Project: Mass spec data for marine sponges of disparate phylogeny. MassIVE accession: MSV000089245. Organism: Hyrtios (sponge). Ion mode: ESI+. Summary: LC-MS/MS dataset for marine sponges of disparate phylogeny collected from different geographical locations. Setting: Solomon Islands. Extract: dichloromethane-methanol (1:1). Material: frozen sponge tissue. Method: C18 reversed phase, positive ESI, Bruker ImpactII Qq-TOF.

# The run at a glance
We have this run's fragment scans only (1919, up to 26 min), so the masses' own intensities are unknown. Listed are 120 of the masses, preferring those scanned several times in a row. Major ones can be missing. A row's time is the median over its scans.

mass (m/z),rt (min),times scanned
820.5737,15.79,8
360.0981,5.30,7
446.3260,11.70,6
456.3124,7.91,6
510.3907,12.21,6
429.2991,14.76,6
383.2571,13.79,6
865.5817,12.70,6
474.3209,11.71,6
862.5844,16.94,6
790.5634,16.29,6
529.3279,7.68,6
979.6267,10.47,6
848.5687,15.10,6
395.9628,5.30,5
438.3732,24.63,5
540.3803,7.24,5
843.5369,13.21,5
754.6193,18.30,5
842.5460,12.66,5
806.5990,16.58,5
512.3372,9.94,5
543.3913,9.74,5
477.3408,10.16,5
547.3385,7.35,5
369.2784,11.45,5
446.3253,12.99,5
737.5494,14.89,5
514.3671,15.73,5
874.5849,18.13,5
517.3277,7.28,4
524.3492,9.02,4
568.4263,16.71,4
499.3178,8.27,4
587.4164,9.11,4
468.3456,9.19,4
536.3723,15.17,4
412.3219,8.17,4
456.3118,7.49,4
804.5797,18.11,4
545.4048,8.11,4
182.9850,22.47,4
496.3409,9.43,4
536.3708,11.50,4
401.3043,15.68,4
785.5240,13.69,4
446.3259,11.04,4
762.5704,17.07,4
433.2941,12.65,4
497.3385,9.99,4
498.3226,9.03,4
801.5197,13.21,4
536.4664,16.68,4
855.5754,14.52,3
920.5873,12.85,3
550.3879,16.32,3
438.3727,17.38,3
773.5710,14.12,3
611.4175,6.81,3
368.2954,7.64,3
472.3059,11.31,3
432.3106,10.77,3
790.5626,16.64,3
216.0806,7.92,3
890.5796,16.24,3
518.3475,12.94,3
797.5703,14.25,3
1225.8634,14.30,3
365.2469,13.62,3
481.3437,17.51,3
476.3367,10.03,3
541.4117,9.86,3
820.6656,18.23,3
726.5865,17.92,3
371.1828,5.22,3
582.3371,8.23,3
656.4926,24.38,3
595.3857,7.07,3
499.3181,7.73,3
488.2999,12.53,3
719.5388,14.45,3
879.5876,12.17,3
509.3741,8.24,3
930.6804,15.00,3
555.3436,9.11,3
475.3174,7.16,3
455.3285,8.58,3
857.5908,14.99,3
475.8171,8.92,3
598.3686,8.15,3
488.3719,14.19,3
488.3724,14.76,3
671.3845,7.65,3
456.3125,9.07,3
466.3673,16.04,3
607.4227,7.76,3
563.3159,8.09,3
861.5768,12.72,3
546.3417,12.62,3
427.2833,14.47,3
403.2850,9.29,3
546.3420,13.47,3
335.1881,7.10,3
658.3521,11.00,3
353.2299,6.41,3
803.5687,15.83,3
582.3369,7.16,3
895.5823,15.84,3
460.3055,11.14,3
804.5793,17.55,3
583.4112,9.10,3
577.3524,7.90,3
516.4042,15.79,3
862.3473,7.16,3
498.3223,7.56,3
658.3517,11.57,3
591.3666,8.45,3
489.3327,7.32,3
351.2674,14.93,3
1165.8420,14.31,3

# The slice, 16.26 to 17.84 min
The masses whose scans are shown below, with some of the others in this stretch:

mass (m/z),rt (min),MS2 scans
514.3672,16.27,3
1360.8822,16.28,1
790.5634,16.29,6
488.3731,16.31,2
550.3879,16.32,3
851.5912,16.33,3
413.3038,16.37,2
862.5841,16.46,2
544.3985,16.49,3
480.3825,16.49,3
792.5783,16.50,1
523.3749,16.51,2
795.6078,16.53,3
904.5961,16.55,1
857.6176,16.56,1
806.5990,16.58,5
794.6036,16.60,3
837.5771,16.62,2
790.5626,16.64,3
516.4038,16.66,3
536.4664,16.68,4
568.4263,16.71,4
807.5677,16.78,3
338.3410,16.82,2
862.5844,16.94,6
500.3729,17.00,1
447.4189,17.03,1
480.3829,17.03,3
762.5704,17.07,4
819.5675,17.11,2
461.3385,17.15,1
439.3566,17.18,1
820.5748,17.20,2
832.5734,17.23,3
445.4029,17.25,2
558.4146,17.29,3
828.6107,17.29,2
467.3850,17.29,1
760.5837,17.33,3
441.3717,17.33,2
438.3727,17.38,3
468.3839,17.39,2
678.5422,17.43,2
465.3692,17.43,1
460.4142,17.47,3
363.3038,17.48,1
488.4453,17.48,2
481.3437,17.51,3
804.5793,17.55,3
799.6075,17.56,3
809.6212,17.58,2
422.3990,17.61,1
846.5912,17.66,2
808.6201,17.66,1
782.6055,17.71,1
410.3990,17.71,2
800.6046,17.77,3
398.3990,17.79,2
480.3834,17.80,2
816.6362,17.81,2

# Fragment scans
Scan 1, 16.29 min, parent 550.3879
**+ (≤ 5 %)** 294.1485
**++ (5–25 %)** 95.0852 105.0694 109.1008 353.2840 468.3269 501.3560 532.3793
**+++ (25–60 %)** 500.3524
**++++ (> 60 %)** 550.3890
Ion C35H52NO4+, likely [M+H]+ of C35H51NO4; structure open. Confidence 0.94.
Peak formulas, by exact mass:
95.0852 C7H11+
105.0694 C8H9+
109.1008 C8H13+
294.1485 C19H20NO2+
353.2840 C25H37O+
468.3269 C33H42NO+
500.3524 C34H46NO2+
532.3793 C35H50NO3+ loss of H2O
550.3890 C35H52NO4+ precursor

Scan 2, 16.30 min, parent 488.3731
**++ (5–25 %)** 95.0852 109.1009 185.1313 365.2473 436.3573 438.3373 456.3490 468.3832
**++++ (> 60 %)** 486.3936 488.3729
Tentative composition C30H50NO4+.

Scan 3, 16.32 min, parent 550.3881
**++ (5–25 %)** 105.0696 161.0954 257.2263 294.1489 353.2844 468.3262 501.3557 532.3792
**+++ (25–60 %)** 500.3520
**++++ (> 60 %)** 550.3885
Ion C35H52NO4+, likely [M+H]+ of C35H51NO4; structure open. Confidence 0.95.
Peak formulas, by exact mass:
105.0696 C8H9+
161.0954 C11H13O+
257.2263 C19H29+
294.1489 C19H20NO2+
353.2844 C25H37O+
468.3262 C33H42NO+
500.3520 C34H46NO2+
532.3792 C35H50NO3+ loss of H2O
550.3885 C35H52NO4+ precursor

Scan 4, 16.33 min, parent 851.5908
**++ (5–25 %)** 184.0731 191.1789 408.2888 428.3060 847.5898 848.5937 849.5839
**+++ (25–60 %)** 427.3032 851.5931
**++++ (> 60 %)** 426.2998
Tentative composition C47H84N2O9P+. Another ion of the same compound would help confirm this. Confidence 0.63.
Peak formulas, by exact mass:
184.0731 C5H15NO4P+
408.2888 C27H38NO2+
426.2998 C27H40NO3+
851.5931 C47H84N2O9P+ precursor

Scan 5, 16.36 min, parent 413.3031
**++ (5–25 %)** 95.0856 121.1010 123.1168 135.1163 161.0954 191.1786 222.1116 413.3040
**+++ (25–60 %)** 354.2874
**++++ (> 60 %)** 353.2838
Ion C27H41O3+, likely [M+H]+ of C27H40O3; structure open. Confidence 0.92.
Peak formulas, by exact mass:
95.0856 C7H11+
121.1010 C9H13+
123.1168 C9H15+
135.1163 C10H15+
161.0954 C11H13O+
353.2838 C25H37O+ loss of C2H4O2
413.3040 C27H41O3+ precursor

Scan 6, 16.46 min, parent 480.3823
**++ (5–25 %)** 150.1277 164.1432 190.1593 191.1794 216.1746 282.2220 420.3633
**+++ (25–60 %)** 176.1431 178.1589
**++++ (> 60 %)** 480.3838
[M+H]+ of C32H49NO2; a weak lead is CCC(C)Cn1cc2c(c1)C1(C)C(OC(C)=O)CC3C4(C)CCCC(C)(C)C4CCC3(C)C1C=C2 or something close to it. Confidence 0.51. Likely class: Prenol lipids.
Ranked candidates for C32H49NO2 [M+H]+:
CCC(C)Cn1cc2c(c1)C1(C)C(OC(C)=O)CC3C4(C)CCCC(C)(C)C4CCC3(C)C1C=C2 (0.18)
CC(=O)OC1CCC2(C)C(CCC3(C)C2CC=C2C4CC(C)(C)CCC4(C#N)CCC23C)C1(C)C (0.04)
C=C(C)C1CCC2(C#N)CCC3(C)C(CCC4C5(C)CCC(OC(C)=O)C(C)(C)C5CCC43C)C12 (0.03)
something else (0.75)
Peak formulas, by exact mass:
150.1277 C10H16N+
164.1432 C11H18N+
176.1431 C12H18N+
178.1589 C12H20N+
190.1593 C13H20N+
216.1746 C15H22N+
282.2220 C20H28N+
420.3633 C30H46N+ loss of C2H4O2
480.3838 C32H50NO2+ precursor

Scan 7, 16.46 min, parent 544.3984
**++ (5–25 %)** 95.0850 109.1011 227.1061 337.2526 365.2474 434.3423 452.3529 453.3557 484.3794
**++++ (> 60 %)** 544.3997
Ion C33H54NO5+, likely [M+H]+ of C33H53NO5; structure open. Confidence 0.97.
Peak formulas, by exact mass:
95.0850 C7H11+
109.1011 C8H13+
227.1061 C15H15O2+
337.2526 C24H33O+
434.3423 C30H44NO+
452.3529 C30H46NO2+ loss of C3H8O3
484.3794 C31H50NO3+ loss of C2H4O2
544.3997 C33H54NO5+ precursor

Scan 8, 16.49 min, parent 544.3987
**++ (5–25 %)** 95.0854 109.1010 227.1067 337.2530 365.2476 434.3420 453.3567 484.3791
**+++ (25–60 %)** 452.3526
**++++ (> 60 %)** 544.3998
Ion C33H54NO5+, likely [M+H]+ of C33H53NO5; structure open. Confidence 0.97.
Peak formulas, by exact mass:
95.0854 C7H11+
109.1010 C8H13+
227.1067 C15H15O2+
337.2530 C24H33O+
434.3420 C30H44NO+
452.3526 C30H46NO2+ loss of C3H8O3
484.3791 C31H50NO3+ loss of C2H4O2
544.3998 C33H54NO5+ precursor

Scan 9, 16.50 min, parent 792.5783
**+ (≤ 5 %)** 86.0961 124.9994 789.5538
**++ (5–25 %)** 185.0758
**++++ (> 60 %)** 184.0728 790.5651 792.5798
Tentative composition C44H82NNaO7P+. The selected precursor is its M+2 isotope peak. Confidence 0.62.

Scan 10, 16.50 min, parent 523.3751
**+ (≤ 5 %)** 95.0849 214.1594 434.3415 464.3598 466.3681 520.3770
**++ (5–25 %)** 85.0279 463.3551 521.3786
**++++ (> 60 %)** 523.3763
Ion C32H52NaO4+, likely [M+Na]+ of C32H52O4; structure open.

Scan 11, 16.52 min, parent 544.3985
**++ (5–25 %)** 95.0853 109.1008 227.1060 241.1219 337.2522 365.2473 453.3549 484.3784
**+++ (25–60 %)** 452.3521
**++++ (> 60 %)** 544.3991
Ion C33H54NO5+, likely [M+H]+ of C33H53NO5; structure open. Confidence 0.97.
Peak formulas, by exact mass:
95.0853 C7H11+
109.1008 C8H13+
227.1060 C15H15O2+
241.1219 C16H17O2+
337.2522 C24H33O+
452.3521 C30H46NO2+ loss of C3H8O3
484.3784 C31H50NO3+ loss of C2H4O2
544.3991 C33H54NO5+ precursor

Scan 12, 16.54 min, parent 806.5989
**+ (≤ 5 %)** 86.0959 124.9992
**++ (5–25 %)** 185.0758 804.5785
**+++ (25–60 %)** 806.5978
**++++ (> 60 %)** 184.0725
Ion C47H85NO7P+, likely [M+H]+ of C47H84NO7P; structure open. Confidence 0.97. Likely class: Glycerophospholipids.
Peak formulas, by exact mass:
184.0725 C5H15NO4P+
806.5978 C47H85NO7P+ precursor

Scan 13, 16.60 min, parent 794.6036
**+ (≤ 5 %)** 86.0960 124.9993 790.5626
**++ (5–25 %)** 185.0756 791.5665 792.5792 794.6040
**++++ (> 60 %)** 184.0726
[M+H]+ of PC O-38:5, C46H84NO7P (rule-based lipid annotation).
Peak formulas, by exact mass:
184.0726 C5H15NO4P+
794.6040 C46H85NO7P+ precursor

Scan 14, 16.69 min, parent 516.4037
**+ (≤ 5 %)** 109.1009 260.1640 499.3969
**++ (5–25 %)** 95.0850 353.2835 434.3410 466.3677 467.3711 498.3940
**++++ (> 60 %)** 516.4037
Ion C32H54NO4+, likely [M+H]+ of C32H53NO4; structure open. Confidence 0.93.
Peak formulas, by exact mass:
95.0850 C7H11+
109.1009 C8H13+
260.1640 C16H22NO2+
353.2835 C25H37O+
434.3410 C30H44NO+
466.3677 C31H48NO2+
498.3940 C32H52NO3+ loss of H2O
516.4037 C32H54NO4+ precursor

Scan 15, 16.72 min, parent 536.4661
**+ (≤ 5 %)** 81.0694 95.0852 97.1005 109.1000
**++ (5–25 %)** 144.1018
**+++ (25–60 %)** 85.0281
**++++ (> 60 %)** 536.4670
Composition C33H62NO4+; not identified further. Confidence 0.98. Likely class: Fatty Acyls.
Peak formulas, by exact mass:
81.0694 C6H9+
85.0281 C4H5O2+
95.0852 C7H11+
97.1005 C7H13+
109.1000 C8H13+
144.1018 C7H14NO2+
536.4670 C33H62NO4+ precursor

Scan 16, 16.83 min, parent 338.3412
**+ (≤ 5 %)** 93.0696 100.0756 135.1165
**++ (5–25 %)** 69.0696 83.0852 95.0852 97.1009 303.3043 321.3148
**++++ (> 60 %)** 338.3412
Ion C22H44NO+, likely [M+H]+ of C22H43NO; structure open. Confidence 0.98. Likely class: Fatty Acyls.
Peak formulas, by exact mass:
69.0696 C5H9+
83.0852 C6H11+
93.0696 C7H9+
95.0852 C7H11+
97.1009 C7H13+
100.0756 C5H10NO+
135.1165 C10H15+
303.3043 C22H39+ loss of H2O + NH3
321.3148 C22H41O+ loss of NH3
338.3412 C22H44NO+ precursor

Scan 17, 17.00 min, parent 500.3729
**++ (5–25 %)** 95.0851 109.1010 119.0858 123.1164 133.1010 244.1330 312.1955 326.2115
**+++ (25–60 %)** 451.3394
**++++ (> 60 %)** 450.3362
Composition C31H50NO4+; not identified further. Confidence 0.97.
Peak formulas, by exact mass:
95.0851 C7H11+
109.1010 C8H13+
119.0858 C9H11+
123.1164 C9H15+
133.1010 C10H13+
244.1330 C15H18NO2+
312.1955 C20H26NO2+
326.2115 C21H28NO2+
450.3362 C30H44NO2+

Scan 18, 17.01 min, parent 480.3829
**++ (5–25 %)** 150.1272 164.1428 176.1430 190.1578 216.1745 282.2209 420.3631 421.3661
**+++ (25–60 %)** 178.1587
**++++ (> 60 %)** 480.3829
Tentative composition C32H50NO2+. Confidence 0.85. Likely class: Prenol lipids.
Peak formulas, by exact mass:
150.1272 C10H16N+
164.1428 C11H18N+
176.1430 C12H18N+
178.1587 C12H20N+
190.1578 C13H20N+
216.1745 C15H22N+
282.2209 C20H28N+
420.3631 C30H46N+ loss of C2H4O2
480.3829 C32H50NO2+ precursor

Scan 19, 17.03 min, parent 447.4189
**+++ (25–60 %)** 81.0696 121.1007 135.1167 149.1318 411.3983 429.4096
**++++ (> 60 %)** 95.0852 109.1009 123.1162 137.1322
Ion C30H55O2+, likely [M+H]+ of C30H54O2; structure open. Confidence 0.79. Likely class: Prenol lipids.
Ranked candidates for C30H54O2 [M+H]+:
CC(=CCCC1C(C)(O)CCC2C(C)(C)CCCC21C)CCC1C(C)(C)CCCC1(C)O (0.11)
CC1(C)CCCC2(C)C1CCC(C)(O)C2CCC1C(C)(O)CCC2C(C)(C)CCCC21C (0.05)
something else (0.84)
Peak formulas, by exact mass:
81.0696 C6H9+
95.0852 C7H11+
109.1009 C8H13+
121.1007 C9H13+
123.1162 C9H15+
135.1167 C10H15+
137.1322 C10H17+
149.1318 C11H17+
411.3983 C30H51+ loss of 2 H2O
429.4096 C30H53O+ loss of H2O

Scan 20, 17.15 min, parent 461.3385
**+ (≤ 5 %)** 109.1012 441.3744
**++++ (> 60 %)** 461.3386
Composition C30H46NaO2+; not identified further. Another ion of the same compound would help confirm this. Confidence 0.98.
Peak formulas, by exact mass:
109.1012 C8H13+
461.3386 C30H46NaO2+ precursor

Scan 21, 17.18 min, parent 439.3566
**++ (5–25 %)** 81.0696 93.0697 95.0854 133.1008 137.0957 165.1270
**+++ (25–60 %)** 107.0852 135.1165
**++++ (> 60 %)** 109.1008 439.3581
Composition C30H47O2+; not identified further. Confidence 1.00.
Peak formulas, by exact mass:
81.0696 C6H9+
93.0697 C7H9+
95.0854 C7H11+
107.0852 C8H11+
109.1008 C8H13+
133.1008 C10H13+
135.1165 C10H15+
137.0957 C9H13O+
165.1270 C11H17O+
439.3581 C30H47O2+ precursor

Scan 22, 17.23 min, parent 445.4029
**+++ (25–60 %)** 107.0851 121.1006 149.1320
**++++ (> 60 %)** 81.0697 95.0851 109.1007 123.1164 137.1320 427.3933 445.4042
Composition C30H53O2+; not identified further. Confidence 1.00. Likely class: Prenol lipids.
Peak formulas, by exact mass:
81.0697 C6H9+
95.0851 C7H11+
107.0851 C8H11+
109.1007 C8H13+
121.1006 C9H13+
123.1164 C9H15+
137.1320 C10H17+
149.1320 C11H17+
427.3933 C30H51O+ loss of H2O
445.4042 C30H53O2+ precursor

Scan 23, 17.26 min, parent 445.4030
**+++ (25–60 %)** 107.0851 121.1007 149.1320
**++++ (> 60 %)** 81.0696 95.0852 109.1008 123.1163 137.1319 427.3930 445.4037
Composition C30H53O2+; not identified further. Confidence 0.96. Likely class: Prenol lipids. A better scan would help confirm this.
Peak formulas, by exact mass:
81.0696 C6H9+
95.0852 C7H11+
107.0851 C8H11+
109.1008 C8H13+
121.1007 C9H13+
123.1163 C9H15+
137.1319 C10H17+
149.1320 C11H17+
427.3930 C30H51O+ loss of H2O
445.4037 C30H53O2+ precursor

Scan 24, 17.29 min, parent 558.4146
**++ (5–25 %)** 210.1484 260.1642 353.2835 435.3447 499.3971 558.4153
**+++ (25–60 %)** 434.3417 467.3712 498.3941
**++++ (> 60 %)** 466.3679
Ion C34H56NO5+, likely [M+H]+ of C34H55NO5; structure open. Confidence 0.95. Likely class: Prenol lipids.
Peak formulas, by exact mass:
210.1484 C12H20NO2+
260.1642 C16H22NO2+
353.2835 C25H37O+
466.3679 C31H48NO2+ loss of C3H8O3
498.3941 C32H52NO3+ loss of C2H4O2
558.4153 C34H56NO5+ precursor

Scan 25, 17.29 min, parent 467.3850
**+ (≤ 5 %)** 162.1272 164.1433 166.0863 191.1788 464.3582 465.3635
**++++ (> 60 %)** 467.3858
Composition C30H52NaO2+; not identified further. Another ion of the same compound would help confirm this.

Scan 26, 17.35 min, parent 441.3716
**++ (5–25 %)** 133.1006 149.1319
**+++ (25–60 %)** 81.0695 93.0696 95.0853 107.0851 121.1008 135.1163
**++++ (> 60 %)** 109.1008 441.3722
Composition C30H49O2+; not identified further. Confidence 1.00. Likely class: Prenol lipids.
Peak formulas, by exact mass:
81.0695 C6H9+
93.0696 C7H9+
95.0853 C7H11+
107.0851 C8H11+
109.1008 C8H13+
121.1008 C9H13+
133.1006 C10H13+
135.1163 C10H15+
149.1319 C11H17+
441.3722 C30H49O2+ precursor

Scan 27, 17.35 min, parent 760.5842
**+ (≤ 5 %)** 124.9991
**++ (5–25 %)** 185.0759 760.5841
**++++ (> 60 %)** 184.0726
Lipid: PC 34:1 (C42H82NO8P, [M+H]+).
Peak formulas, by exact mass:
184.0726 C5H15NO4P+
760.5841 C42H83NO8P+ precursor

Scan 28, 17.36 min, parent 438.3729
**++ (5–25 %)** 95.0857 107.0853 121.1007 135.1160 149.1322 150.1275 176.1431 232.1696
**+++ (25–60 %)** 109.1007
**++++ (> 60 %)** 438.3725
Composition C30H48NO+; not identified further. Confidence 0.98.
Ranked candidates:
C=C(C)C1CCC2(C)C(CCC3C4C5OCC4(CCC5(C)C)CCC32C)C1(C)CCC#N as [M+H]+ (0.07)
CC1(C)CCC23CCC4(C)C(CCC5C6(C)CCC(=NO)C(C)(C)C6CCC54C)C2C1OC3 as [M+H-H2O]+ (0.04)
something else (0.89)
Peak formulas, by exact mass:
95.0857 C7H11+
107.0853 C8H11+
109.1007 C8H13+
121.1007 C9H13+
135.1160 C10H15+
149.1322 C11H17+
150.1275 C10H16N+
176.1431 C12H18N+
232.1696 C15H22NO+
438.3725 C30H48NO+ precursor

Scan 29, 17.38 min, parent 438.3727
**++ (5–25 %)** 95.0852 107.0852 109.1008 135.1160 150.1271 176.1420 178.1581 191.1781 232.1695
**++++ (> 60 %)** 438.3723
Ion C30H48NO+, likely [M+H]+ of C30H47NO; structure open. Confidence 0.79.
Peak formulas, by exact mass:
95.0852 C7H11+
107.0852 C8H11+
109.1008 C8H13+
135.1160 C10H15+
150.1271 C10H16N+
176.1420 C12H18N+
178.1581 C12H20N+
232.1695 C15H22NO+
438.3723 C30H48NO+ precursor

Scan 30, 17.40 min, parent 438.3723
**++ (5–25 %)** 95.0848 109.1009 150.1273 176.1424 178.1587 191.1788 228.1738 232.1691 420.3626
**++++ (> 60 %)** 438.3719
Ion C30H48NO+, likely [M+H]+ of C30H47NO; structure open. Confidence 0.79. Likely class: Prenol lipids.
Peak formulas, by exact mass:
95.0848 C7H11+
109.1009 C8H13+
150.1273 C10H16N+
176.1424 C12H18N+
178.1587 C12H20N+
228.1738 C16H22N+
232.1691 C15H22NO+
420.3626 C30H46N+ loss of H2O
438.3719 C30H48NO+ precursor

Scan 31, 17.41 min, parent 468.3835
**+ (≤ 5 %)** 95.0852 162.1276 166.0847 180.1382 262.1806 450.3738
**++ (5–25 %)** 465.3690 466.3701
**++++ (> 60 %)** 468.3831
Precursor loses H2O to 450.3738. Small ions: 162.1276 C11H16N+, 95.0852 C7H11+.

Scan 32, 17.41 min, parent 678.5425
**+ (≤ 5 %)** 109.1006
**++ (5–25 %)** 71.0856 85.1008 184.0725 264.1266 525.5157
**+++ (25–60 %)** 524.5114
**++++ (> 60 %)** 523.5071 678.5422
Small ions: 109.1006 C8H13+, 85.1008 C6H13+, 71.0856 C5H11+.

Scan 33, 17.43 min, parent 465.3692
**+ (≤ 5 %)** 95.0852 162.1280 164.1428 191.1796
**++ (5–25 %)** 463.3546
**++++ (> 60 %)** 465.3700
Tentative composition C30H50NaO2+.

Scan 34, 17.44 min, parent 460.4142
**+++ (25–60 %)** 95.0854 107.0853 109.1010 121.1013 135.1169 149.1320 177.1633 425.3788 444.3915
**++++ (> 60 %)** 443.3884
Composition C30H54NO2+; not identified further. Confidence 1.00.
Peak formulas, by exact mass:
95.0854 C7H11+
107.0853 C8H11+
109.1010 C8H13+
121.1013 C9H13+
135.1169 C10H15+
149.1320 C11H17+
177.1633 C13H21+
425.3788 C30H49O+ loss of H2O + NH3
443.3884 C30H51O2+ loss of NH3

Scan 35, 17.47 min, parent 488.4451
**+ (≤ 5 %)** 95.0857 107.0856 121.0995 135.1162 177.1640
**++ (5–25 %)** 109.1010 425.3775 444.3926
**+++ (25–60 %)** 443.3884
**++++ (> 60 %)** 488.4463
Tentative composition C32H58NO2+. Confidence 0.64.
Peak formulas, by exact mass:
95.0857 C7H11+
107.0856 C8H11+
109.1010 C8H13+
135.1162 C10H15+
177.1640 C13H21+
425.3775 C30H49O+
443.3884 C30H51O2+ loss of C2H7N
488.4463 C32H58NO2+ precursor

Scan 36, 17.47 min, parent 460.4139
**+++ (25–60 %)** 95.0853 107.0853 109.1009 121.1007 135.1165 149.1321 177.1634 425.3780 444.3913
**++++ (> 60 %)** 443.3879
Composition C30H54NO2+; not identified further. Confidence 1.00.
Peak formulas, by exact mass:
95.0853 C7H11+
107.0853 C8H11+
109.1009 C8H13+
121.1007 C9H13+
135.1165 C10H15+
149.1321 C11H17+
177.1634 C13H21+
425.3780 C30H49O+ loss of H2O + NH3
443.3879 C30H51O2+ loss of NH3

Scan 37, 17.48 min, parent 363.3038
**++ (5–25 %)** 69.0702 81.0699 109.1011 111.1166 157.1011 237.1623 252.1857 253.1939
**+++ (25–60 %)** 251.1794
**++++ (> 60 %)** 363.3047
Composition C27H39+; not identified further. Confidence 0.95. Likely class: Steroids and steroid derivatives.
Peak formulas, by exact mass:
69.0702 C5H9+
81.0699 C6H9+
109.1011 C8H13+
111.1166 C8H15+
157.1011 C12H13+
237.1623 C18H21+
251.1794 C19H23+
252.1857 C19H24+•
253.1939 C19H25+
363.3047 C27H39+ precursor

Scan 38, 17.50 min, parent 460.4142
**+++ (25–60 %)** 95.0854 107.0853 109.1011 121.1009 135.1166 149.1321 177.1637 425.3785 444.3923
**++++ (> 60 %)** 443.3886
Composition C30H54NO2+; not identified further. Confidence 1.00.
Peak formulas, by exact mass:
95.0854 C7H11+
107.0853 C8H11+
109.1011 C8H13+
121.1009 C9H13+
135.1166 C10H15+
149.1321 C11H17+
177.1637 C13H21+
425.3785 C30H49O+ loss of H2O + NH3
443.3886 C30H51O2+ loss of NH3

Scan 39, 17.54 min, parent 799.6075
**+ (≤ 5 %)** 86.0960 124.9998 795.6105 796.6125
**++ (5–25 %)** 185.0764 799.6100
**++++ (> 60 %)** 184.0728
Tentative composition C45H85NO8P+.

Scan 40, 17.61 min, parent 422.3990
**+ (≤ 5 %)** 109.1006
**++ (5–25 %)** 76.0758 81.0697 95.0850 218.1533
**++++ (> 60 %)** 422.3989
Tentative composition C27H52NO2+. Confidence 0.89.
Peak formulas, by exact mass:
76.0758 C3H10NO+
81.0697 C6H9+
95.0850 C7H11+
109.1006 C8H13+
422.3989 C27H52NO2+ precursor

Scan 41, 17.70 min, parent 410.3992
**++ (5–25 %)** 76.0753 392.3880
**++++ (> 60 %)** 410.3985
Composition C26H52NO2+; not identified further. Confidence 0.99.
Ranked candidates for C26H51NO2 [M+H]+:
N-(1-hydroxypropan-2-yl)tricos-22-enamide, C=CCCCCCCCCCCCCCCCCCCCCC(=O)NC(C)CO (0.13)
something else (0.87)
Peak formulas, by exact mass:
76.0753 C3H10NO+
392.3880 C26H50NO+ loss of H2O
410.3985 C26H52NO2+ precursor

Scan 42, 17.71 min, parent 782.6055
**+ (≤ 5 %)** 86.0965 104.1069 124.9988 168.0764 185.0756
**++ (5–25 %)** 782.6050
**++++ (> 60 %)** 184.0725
Tentative composition C45H85NO7P+. Confidence 0.85.
Peak formulas, by exact mass:
184.0725 C5H15NO4P+
782.6050 C45H85NO7P+ precursor

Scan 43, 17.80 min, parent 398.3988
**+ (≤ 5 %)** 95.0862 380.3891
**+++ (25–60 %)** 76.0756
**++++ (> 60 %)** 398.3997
Composition C25H52NO2+; not identified further. Confidence 1.00. Likely class: Fatty Acyls.
Ranked candidates for C25H51NO2 [M+H]+:
N-(3-hydroxypropyl)docosanamide, CCCCCCCCCCCCCCCCCCCCCC(=O)NCCCO (0.08)
N-(2-hydroxypropyl)docosanamide, CCCCCCCCCCCCCCCCCCCCCC(=O)NCC(C)O (0.05)
something else (0.87)
Peak formulas, by exact mass:
76.0756 C3H10NO+
95.0862 C7H11+
380.3891 C25H50NO+ loss of H2O
398.3997 C25H52NO2+ precursor

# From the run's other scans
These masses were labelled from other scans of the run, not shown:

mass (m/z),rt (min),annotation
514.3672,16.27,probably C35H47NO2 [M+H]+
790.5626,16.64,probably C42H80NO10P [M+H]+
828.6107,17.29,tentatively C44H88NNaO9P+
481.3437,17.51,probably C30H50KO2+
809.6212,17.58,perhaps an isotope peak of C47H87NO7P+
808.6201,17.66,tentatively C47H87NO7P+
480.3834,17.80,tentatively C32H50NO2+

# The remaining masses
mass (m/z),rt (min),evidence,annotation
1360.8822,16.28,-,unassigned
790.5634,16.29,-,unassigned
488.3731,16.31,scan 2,tentatively C30H50NO4+
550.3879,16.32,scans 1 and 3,probably C35H51NO4 [M+H]+
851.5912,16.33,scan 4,tentatively C47H84N2O9P+
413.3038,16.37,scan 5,probably C27H40O3 [M+H]+
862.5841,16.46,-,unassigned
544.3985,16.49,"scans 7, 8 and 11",probably C33H53NO5 [M+H]+
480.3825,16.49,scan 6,"tentatively CCC(C)Cn1cc2c(c1)C1(C)C(OC(C)=O)CC3C4(C)CCCC(C)(C)C4CCC3(C)C1C=C2 or an isomer, C32H49NO2 [M+H]+"
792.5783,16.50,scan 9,perhaps an isotope peak of C44H82NNaO7P+
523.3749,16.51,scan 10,probably C32H52O4 [M+Na]+
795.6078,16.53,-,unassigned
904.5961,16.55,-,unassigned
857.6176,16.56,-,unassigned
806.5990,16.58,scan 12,probably C47H84NO7P [M+H]+
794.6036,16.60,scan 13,"PC O-38:5, C46H84NO7P [M+H]+"
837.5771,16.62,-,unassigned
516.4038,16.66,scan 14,probably C32H53NO4 [M+H]+
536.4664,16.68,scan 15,C33H62NO4+
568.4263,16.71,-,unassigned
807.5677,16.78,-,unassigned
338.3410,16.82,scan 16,probably C22H43NO [M+H]+
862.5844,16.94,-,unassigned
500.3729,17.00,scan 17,C31H50NO4+
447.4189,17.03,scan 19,probably C30H54O2 [M+H]+
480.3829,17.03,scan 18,tentatively C32H50NO2+
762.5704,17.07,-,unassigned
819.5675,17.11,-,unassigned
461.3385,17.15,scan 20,probably C30H46NaO2+
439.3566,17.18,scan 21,C30H47O2+
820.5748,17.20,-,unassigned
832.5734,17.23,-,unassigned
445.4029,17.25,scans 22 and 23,C30H53O2+
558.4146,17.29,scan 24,probably C34H55NO5 [M+H]+
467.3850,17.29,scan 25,probably C30H52NaO2+
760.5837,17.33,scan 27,"PC 34:1, C42H82NO8P [M+H]+"
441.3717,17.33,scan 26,C30H49O2+
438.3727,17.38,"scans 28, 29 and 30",probably C30H47NO [M+H]+
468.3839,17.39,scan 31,unassigned
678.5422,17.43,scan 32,unassigned
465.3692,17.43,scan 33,tentatively C30H50NaO2+
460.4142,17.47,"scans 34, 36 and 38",C30H54NO2+
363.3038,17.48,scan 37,C27H39+
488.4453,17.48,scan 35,tentatively C32H58NO2+
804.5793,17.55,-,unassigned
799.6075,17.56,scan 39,perhaps an isotope peak of C45H85NO8P+
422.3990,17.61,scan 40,tentatively C27H52NO2+
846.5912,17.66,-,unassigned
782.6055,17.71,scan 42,tentatively C45H85NO7P+
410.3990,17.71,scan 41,C26H52NO2+
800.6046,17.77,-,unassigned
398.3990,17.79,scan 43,C25H52NO2+
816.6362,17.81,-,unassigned